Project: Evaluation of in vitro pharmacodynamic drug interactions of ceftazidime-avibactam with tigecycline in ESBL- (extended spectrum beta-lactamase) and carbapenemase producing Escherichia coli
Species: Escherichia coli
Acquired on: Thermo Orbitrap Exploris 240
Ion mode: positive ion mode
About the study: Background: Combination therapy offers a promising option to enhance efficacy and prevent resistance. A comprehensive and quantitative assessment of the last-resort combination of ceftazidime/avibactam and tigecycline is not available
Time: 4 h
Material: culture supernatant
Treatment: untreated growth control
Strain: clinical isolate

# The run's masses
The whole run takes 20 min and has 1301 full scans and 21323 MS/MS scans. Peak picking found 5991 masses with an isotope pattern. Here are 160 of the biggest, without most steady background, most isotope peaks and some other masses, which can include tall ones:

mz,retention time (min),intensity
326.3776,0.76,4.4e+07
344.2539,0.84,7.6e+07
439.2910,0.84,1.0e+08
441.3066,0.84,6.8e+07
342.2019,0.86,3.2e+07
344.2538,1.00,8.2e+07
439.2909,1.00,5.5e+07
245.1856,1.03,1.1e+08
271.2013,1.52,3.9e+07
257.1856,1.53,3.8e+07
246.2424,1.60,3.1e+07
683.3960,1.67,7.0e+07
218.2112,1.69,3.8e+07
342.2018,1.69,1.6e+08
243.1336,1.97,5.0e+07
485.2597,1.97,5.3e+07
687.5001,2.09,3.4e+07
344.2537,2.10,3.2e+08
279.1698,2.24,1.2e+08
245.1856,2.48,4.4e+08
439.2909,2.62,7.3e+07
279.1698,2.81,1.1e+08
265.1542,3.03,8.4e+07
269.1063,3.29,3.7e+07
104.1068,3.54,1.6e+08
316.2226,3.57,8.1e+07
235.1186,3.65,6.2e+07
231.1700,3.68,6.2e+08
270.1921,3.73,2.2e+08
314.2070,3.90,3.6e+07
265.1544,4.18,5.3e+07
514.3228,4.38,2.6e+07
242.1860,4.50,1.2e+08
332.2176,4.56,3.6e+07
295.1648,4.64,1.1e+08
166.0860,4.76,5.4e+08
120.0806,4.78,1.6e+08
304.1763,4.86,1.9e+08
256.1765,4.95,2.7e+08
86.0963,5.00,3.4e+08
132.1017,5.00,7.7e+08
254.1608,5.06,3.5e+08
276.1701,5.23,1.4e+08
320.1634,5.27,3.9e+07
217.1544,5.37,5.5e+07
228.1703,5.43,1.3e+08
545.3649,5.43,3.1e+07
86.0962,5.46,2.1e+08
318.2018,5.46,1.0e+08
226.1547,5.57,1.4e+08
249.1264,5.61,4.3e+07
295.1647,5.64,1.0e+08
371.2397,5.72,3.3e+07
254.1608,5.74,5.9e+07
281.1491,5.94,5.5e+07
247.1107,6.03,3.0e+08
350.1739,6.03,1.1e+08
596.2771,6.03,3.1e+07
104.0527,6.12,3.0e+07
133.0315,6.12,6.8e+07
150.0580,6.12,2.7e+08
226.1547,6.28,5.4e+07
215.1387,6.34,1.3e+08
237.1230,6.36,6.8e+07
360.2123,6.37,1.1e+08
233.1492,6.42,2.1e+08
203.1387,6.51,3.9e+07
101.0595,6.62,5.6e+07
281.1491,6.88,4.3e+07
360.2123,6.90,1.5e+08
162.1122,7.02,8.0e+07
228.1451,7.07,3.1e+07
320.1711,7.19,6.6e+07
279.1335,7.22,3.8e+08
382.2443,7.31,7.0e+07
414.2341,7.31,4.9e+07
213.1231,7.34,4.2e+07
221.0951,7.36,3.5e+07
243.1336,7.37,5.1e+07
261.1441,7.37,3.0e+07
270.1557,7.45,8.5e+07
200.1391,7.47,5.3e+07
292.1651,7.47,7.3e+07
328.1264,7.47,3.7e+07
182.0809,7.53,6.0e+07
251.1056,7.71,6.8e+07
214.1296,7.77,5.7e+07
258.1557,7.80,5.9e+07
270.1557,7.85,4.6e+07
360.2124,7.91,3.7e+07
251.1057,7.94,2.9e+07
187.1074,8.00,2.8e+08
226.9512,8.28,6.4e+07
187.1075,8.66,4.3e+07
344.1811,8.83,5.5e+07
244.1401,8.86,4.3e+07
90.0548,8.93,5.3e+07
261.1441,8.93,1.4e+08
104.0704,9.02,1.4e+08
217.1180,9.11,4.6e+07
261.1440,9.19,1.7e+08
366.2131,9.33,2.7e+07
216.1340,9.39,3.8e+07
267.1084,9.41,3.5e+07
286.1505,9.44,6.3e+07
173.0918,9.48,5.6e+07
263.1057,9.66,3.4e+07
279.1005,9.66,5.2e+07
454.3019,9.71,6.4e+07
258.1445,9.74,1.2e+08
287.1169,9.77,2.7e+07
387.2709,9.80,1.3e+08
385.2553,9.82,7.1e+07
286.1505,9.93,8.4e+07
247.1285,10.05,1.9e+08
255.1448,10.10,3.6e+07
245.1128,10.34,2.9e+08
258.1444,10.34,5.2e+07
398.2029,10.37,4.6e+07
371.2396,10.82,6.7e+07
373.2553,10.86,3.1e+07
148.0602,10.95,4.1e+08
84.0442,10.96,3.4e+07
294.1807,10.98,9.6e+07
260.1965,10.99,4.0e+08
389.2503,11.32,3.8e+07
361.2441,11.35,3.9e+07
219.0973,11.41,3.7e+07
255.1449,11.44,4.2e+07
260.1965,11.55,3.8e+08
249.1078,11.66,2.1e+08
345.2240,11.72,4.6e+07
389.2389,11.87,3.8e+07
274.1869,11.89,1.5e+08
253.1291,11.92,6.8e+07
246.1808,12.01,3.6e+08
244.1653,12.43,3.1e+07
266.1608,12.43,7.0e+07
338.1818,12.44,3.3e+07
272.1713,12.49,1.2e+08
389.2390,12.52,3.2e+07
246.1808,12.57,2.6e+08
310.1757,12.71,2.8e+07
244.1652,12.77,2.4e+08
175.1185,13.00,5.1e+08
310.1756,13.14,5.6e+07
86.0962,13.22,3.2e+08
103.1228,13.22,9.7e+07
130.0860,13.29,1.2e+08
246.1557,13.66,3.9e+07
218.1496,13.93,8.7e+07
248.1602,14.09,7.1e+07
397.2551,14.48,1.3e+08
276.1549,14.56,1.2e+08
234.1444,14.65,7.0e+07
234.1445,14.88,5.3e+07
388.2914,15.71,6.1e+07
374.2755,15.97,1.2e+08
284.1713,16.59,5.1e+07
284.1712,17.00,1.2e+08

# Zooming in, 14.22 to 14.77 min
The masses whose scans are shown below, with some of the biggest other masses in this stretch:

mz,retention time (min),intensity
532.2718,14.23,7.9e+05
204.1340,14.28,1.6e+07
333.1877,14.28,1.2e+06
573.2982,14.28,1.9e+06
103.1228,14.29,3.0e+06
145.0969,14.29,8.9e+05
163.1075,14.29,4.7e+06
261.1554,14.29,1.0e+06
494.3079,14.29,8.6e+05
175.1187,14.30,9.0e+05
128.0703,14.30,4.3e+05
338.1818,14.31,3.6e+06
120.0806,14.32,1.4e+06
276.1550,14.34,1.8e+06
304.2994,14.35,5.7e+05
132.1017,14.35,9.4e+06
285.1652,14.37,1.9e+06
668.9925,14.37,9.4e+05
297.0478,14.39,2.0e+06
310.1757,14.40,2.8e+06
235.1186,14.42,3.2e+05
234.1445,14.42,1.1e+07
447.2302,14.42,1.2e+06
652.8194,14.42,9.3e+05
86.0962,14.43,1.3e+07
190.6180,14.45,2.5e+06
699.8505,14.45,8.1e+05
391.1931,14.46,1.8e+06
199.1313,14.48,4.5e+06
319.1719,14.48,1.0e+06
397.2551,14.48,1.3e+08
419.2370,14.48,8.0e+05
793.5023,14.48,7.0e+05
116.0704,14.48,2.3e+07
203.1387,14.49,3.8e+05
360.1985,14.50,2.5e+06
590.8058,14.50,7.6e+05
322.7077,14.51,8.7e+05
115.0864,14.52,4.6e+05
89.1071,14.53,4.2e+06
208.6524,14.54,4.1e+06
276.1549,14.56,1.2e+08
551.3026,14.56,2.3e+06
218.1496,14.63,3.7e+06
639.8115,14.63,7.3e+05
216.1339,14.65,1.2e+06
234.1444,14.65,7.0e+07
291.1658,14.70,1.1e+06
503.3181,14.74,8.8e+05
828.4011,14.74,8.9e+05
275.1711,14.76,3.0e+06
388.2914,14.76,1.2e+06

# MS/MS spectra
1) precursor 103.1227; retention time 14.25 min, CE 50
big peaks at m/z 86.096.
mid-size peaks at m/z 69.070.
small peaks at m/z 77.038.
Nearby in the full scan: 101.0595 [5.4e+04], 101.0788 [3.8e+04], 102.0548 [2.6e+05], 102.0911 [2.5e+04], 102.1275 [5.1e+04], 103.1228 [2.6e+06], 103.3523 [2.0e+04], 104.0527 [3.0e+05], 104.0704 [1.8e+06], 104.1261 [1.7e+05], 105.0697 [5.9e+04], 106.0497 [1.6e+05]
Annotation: [M+H]+ of C5H14N2: Cadaverine, NCCCCCN. Class: Organonitrogen compounds.
Candidates for C5H14N2 [M+H]+, with the chance of each: 0.91 Cadaverine, NCCCCCN | 0.09 other
Fragment ions: 86.096 = C5H12N+ loss of NH3

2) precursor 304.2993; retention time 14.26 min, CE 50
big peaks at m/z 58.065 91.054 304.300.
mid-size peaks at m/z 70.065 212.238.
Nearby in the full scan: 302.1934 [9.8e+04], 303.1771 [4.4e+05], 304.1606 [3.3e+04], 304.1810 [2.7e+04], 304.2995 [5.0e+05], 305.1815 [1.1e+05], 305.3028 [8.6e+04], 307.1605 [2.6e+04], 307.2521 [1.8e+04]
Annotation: [M]+ of C21H38N: Benzododecinium, CCCCCCCCCCCC[N+](C)(C)Cc1ccccc1, or an isomer much like it. Class: Benzene and substituted derivatives.
Fragment ions: 58.065 = C3H8N+ | 70.065 = C4H8N+ | 91.054 = C7H7+ | 212.238 = C14H30N+ loss of C7H8 | 304.300 = C21H38N+ precursor

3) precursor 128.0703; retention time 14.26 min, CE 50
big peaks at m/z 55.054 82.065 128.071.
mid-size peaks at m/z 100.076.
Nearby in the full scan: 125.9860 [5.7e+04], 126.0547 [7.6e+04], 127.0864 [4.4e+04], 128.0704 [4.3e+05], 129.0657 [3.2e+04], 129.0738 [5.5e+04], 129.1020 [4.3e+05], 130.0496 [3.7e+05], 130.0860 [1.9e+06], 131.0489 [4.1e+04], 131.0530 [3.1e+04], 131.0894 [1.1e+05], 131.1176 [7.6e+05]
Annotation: Ion formula C6H10NO2+; adduct and structure open.
Candidates, with the chance of each: 0.16 O=C(O)C1=NCCCC1 as [M+H]+ | 0.07 Isoguvacine, O=C(O)C1=CCNCC1 as [M+H]+ | 0.04 O=C(O)C1CCC(O)CN1 as [M+H-H2O]+ | 0.04 4-Methylene-proline, C=C1CNC(C(=O)O)C1 as [M+H]+ | 0.69 other
Fragment ions: 55.054 = C4H7+ loss of C2H3NO2 | 82.065 = C5H8N+ loss of CH2O2 | 100.076 = C5H10NO+ loss of CO | 128.071 = C6H10NO2+ precursor

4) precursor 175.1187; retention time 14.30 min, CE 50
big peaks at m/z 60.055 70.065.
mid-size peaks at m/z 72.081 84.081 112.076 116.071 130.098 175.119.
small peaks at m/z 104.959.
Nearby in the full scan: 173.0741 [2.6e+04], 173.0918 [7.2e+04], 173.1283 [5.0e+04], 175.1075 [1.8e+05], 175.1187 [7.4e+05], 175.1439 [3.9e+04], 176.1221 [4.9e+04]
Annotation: C6H14N4O2, seen as [M+H]+. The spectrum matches Arginine, N=C(N)NCCCC(N)C(=O)O (MSI level 2). Class: Organic acids and derivatives > Carboxylic acids and derivatives.
Fragment ions: 70.065 = C4H8N+ loss of C2H7N3O2 | 72.081 = C4H10N+ loss of C2H5N3O2 | 116.071 = C5H10NO2+ (*CCCC(N)C(=O)O) | 130.098 = C5H12N3O+ loss of CH3NO | 175.119 = C6H15N4O2+ precursor

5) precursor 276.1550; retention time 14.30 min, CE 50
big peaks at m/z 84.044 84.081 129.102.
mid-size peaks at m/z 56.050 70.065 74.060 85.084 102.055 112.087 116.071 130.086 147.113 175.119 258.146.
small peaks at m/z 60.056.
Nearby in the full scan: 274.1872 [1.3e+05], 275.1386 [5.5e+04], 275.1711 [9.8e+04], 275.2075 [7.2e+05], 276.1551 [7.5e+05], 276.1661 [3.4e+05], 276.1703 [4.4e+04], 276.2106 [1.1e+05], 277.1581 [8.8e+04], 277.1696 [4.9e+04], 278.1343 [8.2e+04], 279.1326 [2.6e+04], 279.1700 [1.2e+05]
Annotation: Ion C11H22N3O5+, likely [M+H]+ of C11H21N3O5; structure open. Class: Carboxylic acids and derivatives.
Candidates for C11H21N3O5 [M+H]+, with the chance of each: 0.44 H-Glu-Lys-OH, NCCCCC(NC(=O)C(N)CCC(=O)O)C(=O)O | 0.20 gamma-Glutamyllysine, NCCCCC(NC(=O)CCC(N)C(=O)O)C(=O)O | 0.11 lysylglutamic acid, NCCCCC(N)C(=O)NC(CCC(=O)O)C(=O)O | 0.25 other
Fragment ions: 56.050 = C3H6N+ | 70.065 = C4H8N+ | 74.060 = C3H8NO+ | 84.044 = C4H6NO+ loss of C7H16N2O4 | 84.081 = C5H10N+ loss of C6H12N2O5 | 102.055 = C4H8NO2+ loss of C7H14N2O3 | 112.087 = C5H10N3+ loss of C6H12O5 | 116.071 = C5H10NO2+ loss of C6H12N2O3 | 129.102 = C6H13N2O+ loss of C5H9NO4 | 130.086 = C6H12NO2+ loss of C5H10N2O3 | 147.113 = C6H15N2O2+ loss of C5H7NO3

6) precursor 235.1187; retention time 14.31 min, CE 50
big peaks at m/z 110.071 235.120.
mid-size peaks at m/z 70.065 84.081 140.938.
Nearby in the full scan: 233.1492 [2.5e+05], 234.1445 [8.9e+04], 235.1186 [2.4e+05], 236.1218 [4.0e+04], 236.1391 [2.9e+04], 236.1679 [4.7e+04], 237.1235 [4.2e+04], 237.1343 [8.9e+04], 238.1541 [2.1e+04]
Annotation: [M+H]+ of C11H14N4O2: Cyclo(his-pro), O=C1C(Cc2cnc[nH]2)N=C(O)C2CCCN12. Class: Carboxylic acids and derivatives.
Candidates for C11H14N4O2 [M+H]+, with the chance of each: 0.92 Cyclo(his-pro), O=C1C(Cc2cnc[nH]2)N=C(O)C2CCCN12 | 0.08 other
Fragment ions: 70.065 = C4H8N+ pyrrolinium (proline/pyrrolidine immonium) | 84.081 = C5H10N+ loss of C6H5N3O2 | 110.071 = C5H8N3+ histidine immonium | 235.120 = C11H15N4O2+ precursor

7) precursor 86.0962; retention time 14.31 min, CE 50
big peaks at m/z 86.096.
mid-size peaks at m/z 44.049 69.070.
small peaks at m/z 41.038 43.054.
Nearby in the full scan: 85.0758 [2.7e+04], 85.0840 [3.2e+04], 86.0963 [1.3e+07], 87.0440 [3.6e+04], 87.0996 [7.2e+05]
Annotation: Ion formula C5H12N+; adduct and structure open. May be an in-source fragment.
Fragment ions: 41.038 = C3H5+ loss of C2H7N | 43.054 = C3H7+ loss of C2H5N | 44.049 = C2H6N+ loss of C3H6 | 69.070 = C5H9+ loss of NH3 | 86.096 = C5H12N+ precursor

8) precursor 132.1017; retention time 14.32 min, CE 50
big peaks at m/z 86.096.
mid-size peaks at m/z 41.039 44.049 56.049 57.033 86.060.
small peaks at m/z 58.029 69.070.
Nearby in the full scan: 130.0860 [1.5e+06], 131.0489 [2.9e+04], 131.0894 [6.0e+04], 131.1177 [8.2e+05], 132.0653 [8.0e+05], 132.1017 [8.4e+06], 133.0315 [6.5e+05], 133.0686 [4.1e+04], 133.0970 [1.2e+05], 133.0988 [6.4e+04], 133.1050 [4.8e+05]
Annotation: Tentative: Leucine (C6H13NO2, [M+H]+), CC(C)CC(N)C(=O)O, or a close isomer. The spectrum does not separate it from Norleucine (CCCCC(N)C(=O)O). Class: Organic acids and derivatives > Carboxylic acids and derivatives.
Fragment ions: 41.039 = C3H5+ loss of C3H9NO2 | 44.049 = C2H6N+ loss of C4H8O2 | 69.070 = C5H9+ loss of CH5NO2 | 86.096 = C5H12N+ loss of CH2O2

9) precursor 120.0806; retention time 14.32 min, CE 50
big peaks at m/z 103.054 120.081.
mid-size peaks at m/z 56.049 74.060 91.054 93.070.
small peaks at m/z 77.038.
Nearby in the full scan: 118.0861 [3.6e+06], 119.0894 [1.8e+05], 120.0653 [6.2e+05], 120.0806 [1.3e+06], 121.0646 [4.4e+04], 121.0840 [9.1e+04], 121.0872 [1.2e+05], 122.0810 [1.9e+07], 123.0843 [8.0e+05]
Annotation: Ion formula C8H10N+; adduct and structure open. May be an in-source fragment.
Fragment ions: 56.049 = C3H6N+ loss of C5H4 | 77.038 = C6H5+ loss of C2H5N | 91.054 = C7H7+ loss of CH3N | 93.070 = C7H9+ loss of HCN | 103.054 = C8H7+ loss of NH3 | 120.081 = C8H10N+ precursor

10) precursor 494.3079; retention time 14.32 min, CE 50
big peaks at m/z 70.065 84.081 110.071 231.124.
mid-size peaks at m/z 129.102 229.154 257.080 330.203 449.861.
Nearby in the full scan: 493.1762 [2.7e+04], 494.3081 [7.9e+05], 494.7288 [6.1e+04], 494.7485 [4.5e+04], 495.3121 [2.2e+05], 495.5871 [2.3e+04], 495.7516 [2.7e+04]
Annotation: Ion C23H40N7O5+, likely [M+H]+ of C23H39N7O5; structure open. Class: Polypeptides.
Candidates for C23H39N7O5 [M+H]+, with the chance of each: 0.06 CCC(C)C(NC(=O)C1CCCN1C(=O)C(Cc1cnc[nH]1)NC(=O)C(N)CCCCN)C(=O)O (in silico) | 0.06 CC(C)CC(NC(=O)C1CCCN1C(=O)C(Cc1cnc[nH]1)NC(=O)C(N)CCCCN)C(=O)O (in silico) | 0.88 other
Fragment ions: 70.065 = C4H8N+ | 84.081 = C5H10N+ | 110.071 = C5H8N3+ | 129.102 = C6H13N2O+ | 229.154 = C11H21N2O3+ | 231.124 = C12H15N4O+ | 257.080 = C15H13O4+

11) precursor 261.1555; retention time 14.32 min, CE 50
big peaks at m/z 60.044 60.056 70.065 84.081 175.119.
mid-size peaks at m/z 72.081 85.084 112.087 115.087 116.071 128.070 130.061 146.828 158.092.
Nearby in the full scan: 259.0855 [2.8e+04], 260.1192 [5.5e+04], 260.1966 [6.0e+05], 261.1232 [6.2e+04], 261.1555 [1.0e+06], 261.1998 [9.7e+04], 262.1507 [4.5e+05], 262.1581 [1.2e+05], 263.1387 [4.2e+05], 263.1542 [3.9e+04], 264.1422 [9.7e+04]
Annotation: Ion C10H21N4O4+, likely [M+H]+ of C10H20N4O4; structure open.
Fragment ions: 60.044 = C2H6NO+ | 70.065 = C4H8N+ loss of C6H13N3O4 | 72.081 = C4H10N+ loss of C6H11N3O4 | 84.081 = C5H10N+ loss of C5H11N3O4 | 112.087 = C5H10N3+ loss of C5H11NO4 | 115.087 = C5H11N2O+ loss of C5H10N2O3 | 116.071 = C5H10NO2+ loss of C5H11N3O2 | 128.070 = C6H10NO2+ loss of C4H11N3O2 | 130.061 = C4H8N3O2+ loss of C6H13NO2 | 158.092 = C6H12N3O2+ loss of C4H9NO2 | 175.119 = C6H15N4O2+ loss of C4H6O2

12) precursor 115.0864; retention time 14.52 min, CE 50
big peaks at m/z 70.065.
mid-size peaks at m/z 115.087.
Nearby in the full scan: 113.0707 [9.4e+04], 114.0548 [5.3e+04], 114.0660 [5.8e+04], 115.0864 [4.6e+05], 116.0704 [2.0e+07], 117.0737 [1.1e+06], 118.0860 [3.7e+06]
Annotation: Ion formula C5H11N2O+; adduct and structure open. Class: Carboxylic acids and derivatives. A better scan would help confirm this.
Fragment ions: 70.065 = C4H8N+ loss of CH3NO | 115.087 = C5H11N2O+ precursor

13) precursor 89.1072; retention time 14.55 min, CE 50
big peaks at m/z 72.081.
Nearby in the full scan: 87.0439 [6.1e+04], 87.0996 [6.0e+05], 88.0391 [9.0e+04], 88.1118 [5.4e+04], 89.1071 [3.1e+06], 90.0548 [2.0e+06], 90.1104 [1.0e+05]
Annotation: Tentatively Putrescine, NCCCCN (C4H12N2, [M+H]+). Class: Organonitrogen compounds.
Candidates for C4H12N2 [M+H]+, with the chance of each: 0.66 Putrescine, NCCCCN | 0.11 N-Ethylethylenediamine, CCNCCN | 0.23 other
Fragment ions: 72.081 = C4H10N+ loss of NH3

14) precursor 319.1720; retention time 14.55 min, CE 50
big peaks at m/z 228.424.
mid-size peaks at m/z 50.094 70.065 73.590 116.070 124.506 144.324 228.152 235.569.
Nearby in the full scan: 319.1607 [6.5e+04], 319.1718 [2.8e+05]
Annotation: Ion formula C11H23N6O5+; adduct and structure open. A better scan would help confirm this. Some main peaks are unassigned, so the spectrum may be mixed.

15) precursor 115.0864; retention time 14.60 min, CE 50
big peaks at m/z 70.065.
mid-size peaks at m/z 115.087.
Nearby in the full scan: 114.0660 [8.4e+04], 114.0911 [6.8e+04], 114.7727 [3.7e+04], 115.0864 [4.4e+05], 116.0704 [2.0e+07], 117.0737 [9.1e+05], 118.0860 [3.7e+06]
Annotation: Ion formula C5H11N2O+; adduct and structure open. Class: Carboxylic acids and derivatives.
Candidates, with the chance of each: 0.27 3-aminopiperidin-2-one, NC1CCCNC1=O as [M+H]+ | 0.27 Ornithine, NCCCC(N)C(=O)O as [M+H-H2O]+ | 0.07 prolinamide, NC(=O)C1CCCN1 as [M+H]+ | 0.39 other
Fragment ions: 70.065 = C4H8N+ loss of CH3NO | 115.087 = C5H11N2O+ precursor

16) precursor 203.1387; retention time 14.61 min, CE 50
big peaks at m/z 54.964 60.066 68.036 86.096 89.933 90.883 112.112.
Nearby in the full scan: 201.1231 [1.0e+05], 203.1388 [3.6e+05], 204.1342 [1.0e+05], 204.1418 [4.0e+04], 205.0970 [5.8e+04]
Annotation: Ion formula probably C9H19N2O3+. Class: Carboxylic acids and derivatives.
Candidates for C9H18N2O3 [M+H]+, with the chance of each: 0.13 Leu-ala, CC(C)CC(N)C(=O)NC(C)C(=O)O | 0.87 other
Fragment ions: 86.096 = C5H12N+ loss of C4H7NO3 | 112.112 = C7H14N+ loss of C2H5NO3

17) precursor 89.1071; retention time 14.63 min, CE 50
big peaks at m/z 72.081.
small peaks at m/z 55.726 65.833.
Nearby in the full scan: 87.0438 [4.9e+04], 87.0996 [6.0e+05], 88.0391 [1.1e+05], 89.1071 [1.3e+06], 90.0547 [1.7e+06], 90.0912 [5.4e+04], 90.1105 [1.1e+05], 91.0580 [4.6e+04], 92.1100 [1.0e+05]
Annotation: Ion C4H13N2+, likely [M+H]+ of C4H12N2; structure open. Class: Organonitrogen compounds. A better scan would help confirm this.
Candidates for C4H12N2 [M+H]+, with the chance of each: 0.33 Putrescine, NCCCCN | 0.05 N-Ethylethylenediamine, CCNCCN | 0.04 1,1-Dimethylethylenediamine, CN(C)CCN | 0.58 other
Fragment ions: 72.081 = C4H10N+ loss of NH3

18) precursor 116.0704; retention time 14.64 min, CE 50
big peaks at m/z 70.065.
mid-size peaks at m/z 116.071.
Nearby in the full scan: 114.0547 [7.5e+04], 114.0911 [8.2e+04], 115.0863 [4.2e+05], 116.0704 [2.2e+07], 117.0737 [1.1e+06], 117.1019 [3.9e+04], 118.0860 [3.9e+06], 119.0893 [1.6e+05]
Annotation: Ion formula C5H10NO2+; adduct and structure open. May be an in-source fragment.
Fragment ions: 70.065 = C4H8N+ loss of CH2O2 | 116.071 = C5H10NO2+ precursor

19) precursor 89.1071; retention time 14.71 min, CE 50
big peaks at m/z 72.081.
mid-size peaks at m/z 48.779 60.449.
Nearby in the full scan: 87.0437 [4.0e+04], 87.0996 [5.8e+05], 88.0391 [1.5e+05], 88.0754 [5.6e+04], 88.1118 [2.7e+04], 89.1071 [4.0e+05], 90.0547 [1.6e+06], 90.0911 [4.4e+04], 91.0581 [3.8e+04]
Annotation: Ion C4H13N2+, likely [M+H]+ of C4H12N2; structure open. Class: Organonitrogen compounds. A better scan would help confirm this.
Candidates for C4H12N2 [M+H]+, with the chance of each: 0.13 Putrescine, NCCCCN | 0.03 1,1-Dimethylethylenediamine, CN(C)CCN | 0.03 N'-methylpropane-1,3-diamine, CNCCCN | 0.81 other
Fragment ions: 72.081 = C4H10N+ loss of NH3

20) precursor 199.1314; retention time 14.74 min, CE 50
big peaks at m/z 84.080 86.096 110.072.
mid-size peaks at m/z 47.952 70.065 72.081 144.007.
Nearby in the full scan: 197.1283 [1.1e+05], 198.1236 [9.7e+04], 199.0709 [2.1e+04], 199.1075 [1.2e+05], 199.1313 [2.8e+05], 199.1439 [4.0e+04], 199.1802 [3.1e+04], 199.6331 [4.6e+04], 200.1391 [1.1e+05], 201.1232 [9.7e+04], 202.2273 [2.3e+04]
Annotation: Low-mass fragments fit 110.072 C5H8N3+. Commonly read as 110.072 (histidine immonium), though other structures fit. No confident formula. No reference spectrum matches.

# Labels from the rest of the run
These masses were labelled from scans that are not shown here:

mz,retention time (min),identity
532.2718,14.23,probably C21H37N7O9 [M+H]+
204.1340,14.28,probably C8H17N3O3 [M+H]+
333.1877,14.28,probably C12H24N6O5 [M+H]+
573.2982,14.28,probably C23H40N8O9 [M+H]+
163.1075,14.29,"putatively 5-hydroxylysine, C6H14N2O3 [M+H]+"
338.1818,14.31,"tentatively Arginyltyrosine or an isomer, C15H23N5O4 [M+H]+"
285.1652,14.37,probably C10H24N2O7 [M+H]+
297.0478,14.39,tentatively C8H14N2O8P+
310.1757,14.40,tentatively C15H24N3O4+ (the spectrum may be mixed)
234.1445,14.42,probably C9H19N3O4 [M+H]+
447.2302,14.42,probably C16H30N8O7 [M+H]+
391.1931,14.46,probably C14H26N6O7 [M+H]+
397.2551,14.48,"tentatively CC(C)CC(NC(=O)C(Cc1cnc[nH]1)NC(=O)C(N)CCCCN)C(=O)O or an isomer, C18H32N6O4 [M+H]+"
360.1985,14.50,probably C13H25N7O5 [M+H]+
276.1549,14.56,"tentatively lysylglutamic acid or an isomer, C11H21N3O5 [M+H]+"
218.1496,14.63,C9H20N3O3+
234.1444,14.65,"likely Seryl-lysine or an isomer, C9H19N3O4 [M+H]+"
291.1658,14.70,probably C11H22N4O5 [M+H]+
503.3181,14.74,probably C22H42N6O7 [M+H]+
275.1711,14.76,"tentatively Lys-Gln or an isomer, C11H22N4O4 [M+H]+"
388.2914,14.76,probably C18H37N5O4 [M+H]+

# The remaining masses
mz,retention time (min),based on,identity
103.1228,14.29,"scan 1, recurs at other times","Cadaverine, C5H14N2 [M+H]+ (perhaps background, or a peak's tail)"
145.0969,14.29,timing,probably [M+H-H2O]+ of the molecule that gives 163.1075 (putatively 5-hydroxylysine)
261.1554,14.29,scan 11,probably C10H20N4O4 [M+H]+
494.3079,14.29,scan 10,probably C23H39N7O5 [M+H]+
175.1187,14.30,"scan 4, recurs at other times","putatively Arginine, C6H14N4O2 [M+H]+ (perhaps background, or a peak's tail)"
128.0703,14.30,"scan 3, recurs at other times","C6H10NO2+ (perhaps background, or a peak's tail)"
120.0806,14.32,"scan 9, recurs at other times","C8H10N+ (perhaps background, or a peak's tail)"
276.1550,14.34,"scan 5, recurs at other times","probably C11H21N3O5 [M+H]+ (perhaps background, or a peak's tail)"
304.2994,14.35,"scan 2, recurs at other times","Benzododecinium or an isomer, C21H38N [M]+, usually a lab contaminant (perhaps background, or a peak's tail)"
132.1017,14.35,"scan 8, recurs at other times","tentatively Leucine or an isomer, C6H13NO2 [M+H]+ (perhaps background, or a peak's tail)"
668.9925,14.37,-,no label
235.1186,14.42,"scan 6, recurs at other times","Cyclo(his-pro), C11H14N4O2 [M+H]+ (perhaps background, or a peak's tail)"
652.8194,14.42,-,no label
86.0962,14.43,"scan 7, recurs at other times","C5H12N+ (perhaps background, or a peak's tail)"
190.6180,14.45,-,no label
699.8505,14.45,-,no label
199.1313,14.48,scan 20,no label
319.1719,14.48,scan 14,probably C11H23N6O5+ (the spectrum may be mixed)
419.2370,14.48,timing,probably [M+Na]+ of the molecule that gives 397.2551 (C18H32N6O4)
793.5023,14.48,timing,probably [2M+H]+ of the molecule that gives 397.2551 (C18H32N6O4)
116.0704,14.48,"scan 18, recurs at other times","probably C5H10NO2+ (perhaps background, or a peak's tail)"
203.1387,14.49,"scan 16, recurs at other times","tentatively C9H19N2O3+ (perhaps background, or a peak's tail)"
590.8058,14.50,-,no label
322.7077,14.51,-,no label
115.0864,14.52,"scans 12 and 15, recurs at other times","probably C5H11N2O+ (perhaps background, or a peak's tail)"
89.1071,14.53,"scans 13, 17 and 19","tentatively Putrescine, C4H12N2 [M+H]+"
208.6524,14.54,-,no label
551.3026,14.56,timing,probably [2M+H]+ of the molecule that gives 276.1549 (tentatively lysylglutamic acid or an isomer)
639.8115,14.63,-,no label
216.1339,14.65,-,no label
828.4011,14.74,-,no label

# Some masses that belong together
- At 14.29 min, 2 masses probably come from one molecule, putatively 5-hydroxylysine (C6H14N2O3): 163.1075 [M+H]+ and 145.0969 [M+H-H2O]+.
- At 14.48 min, 3 masses probably come from one molecule, tentatively CC(C)CC(NC(=O)C(Cc1cnc[nH]1)NC(=O)C(N)CCCCN)C(=O)O or an isomer (C18H32N6O4): 397.2551 [M+H]+, 419.2370 [M+Na]+ and 793.5023 [2M+H]+.
- At 14.56 min, 2 masses probably come from one molecule, tentatively lysylglutamic acid or an isomer (C11H21N3O5): 276.1549 [M+H]+ and 551.3026 [2M+H]+.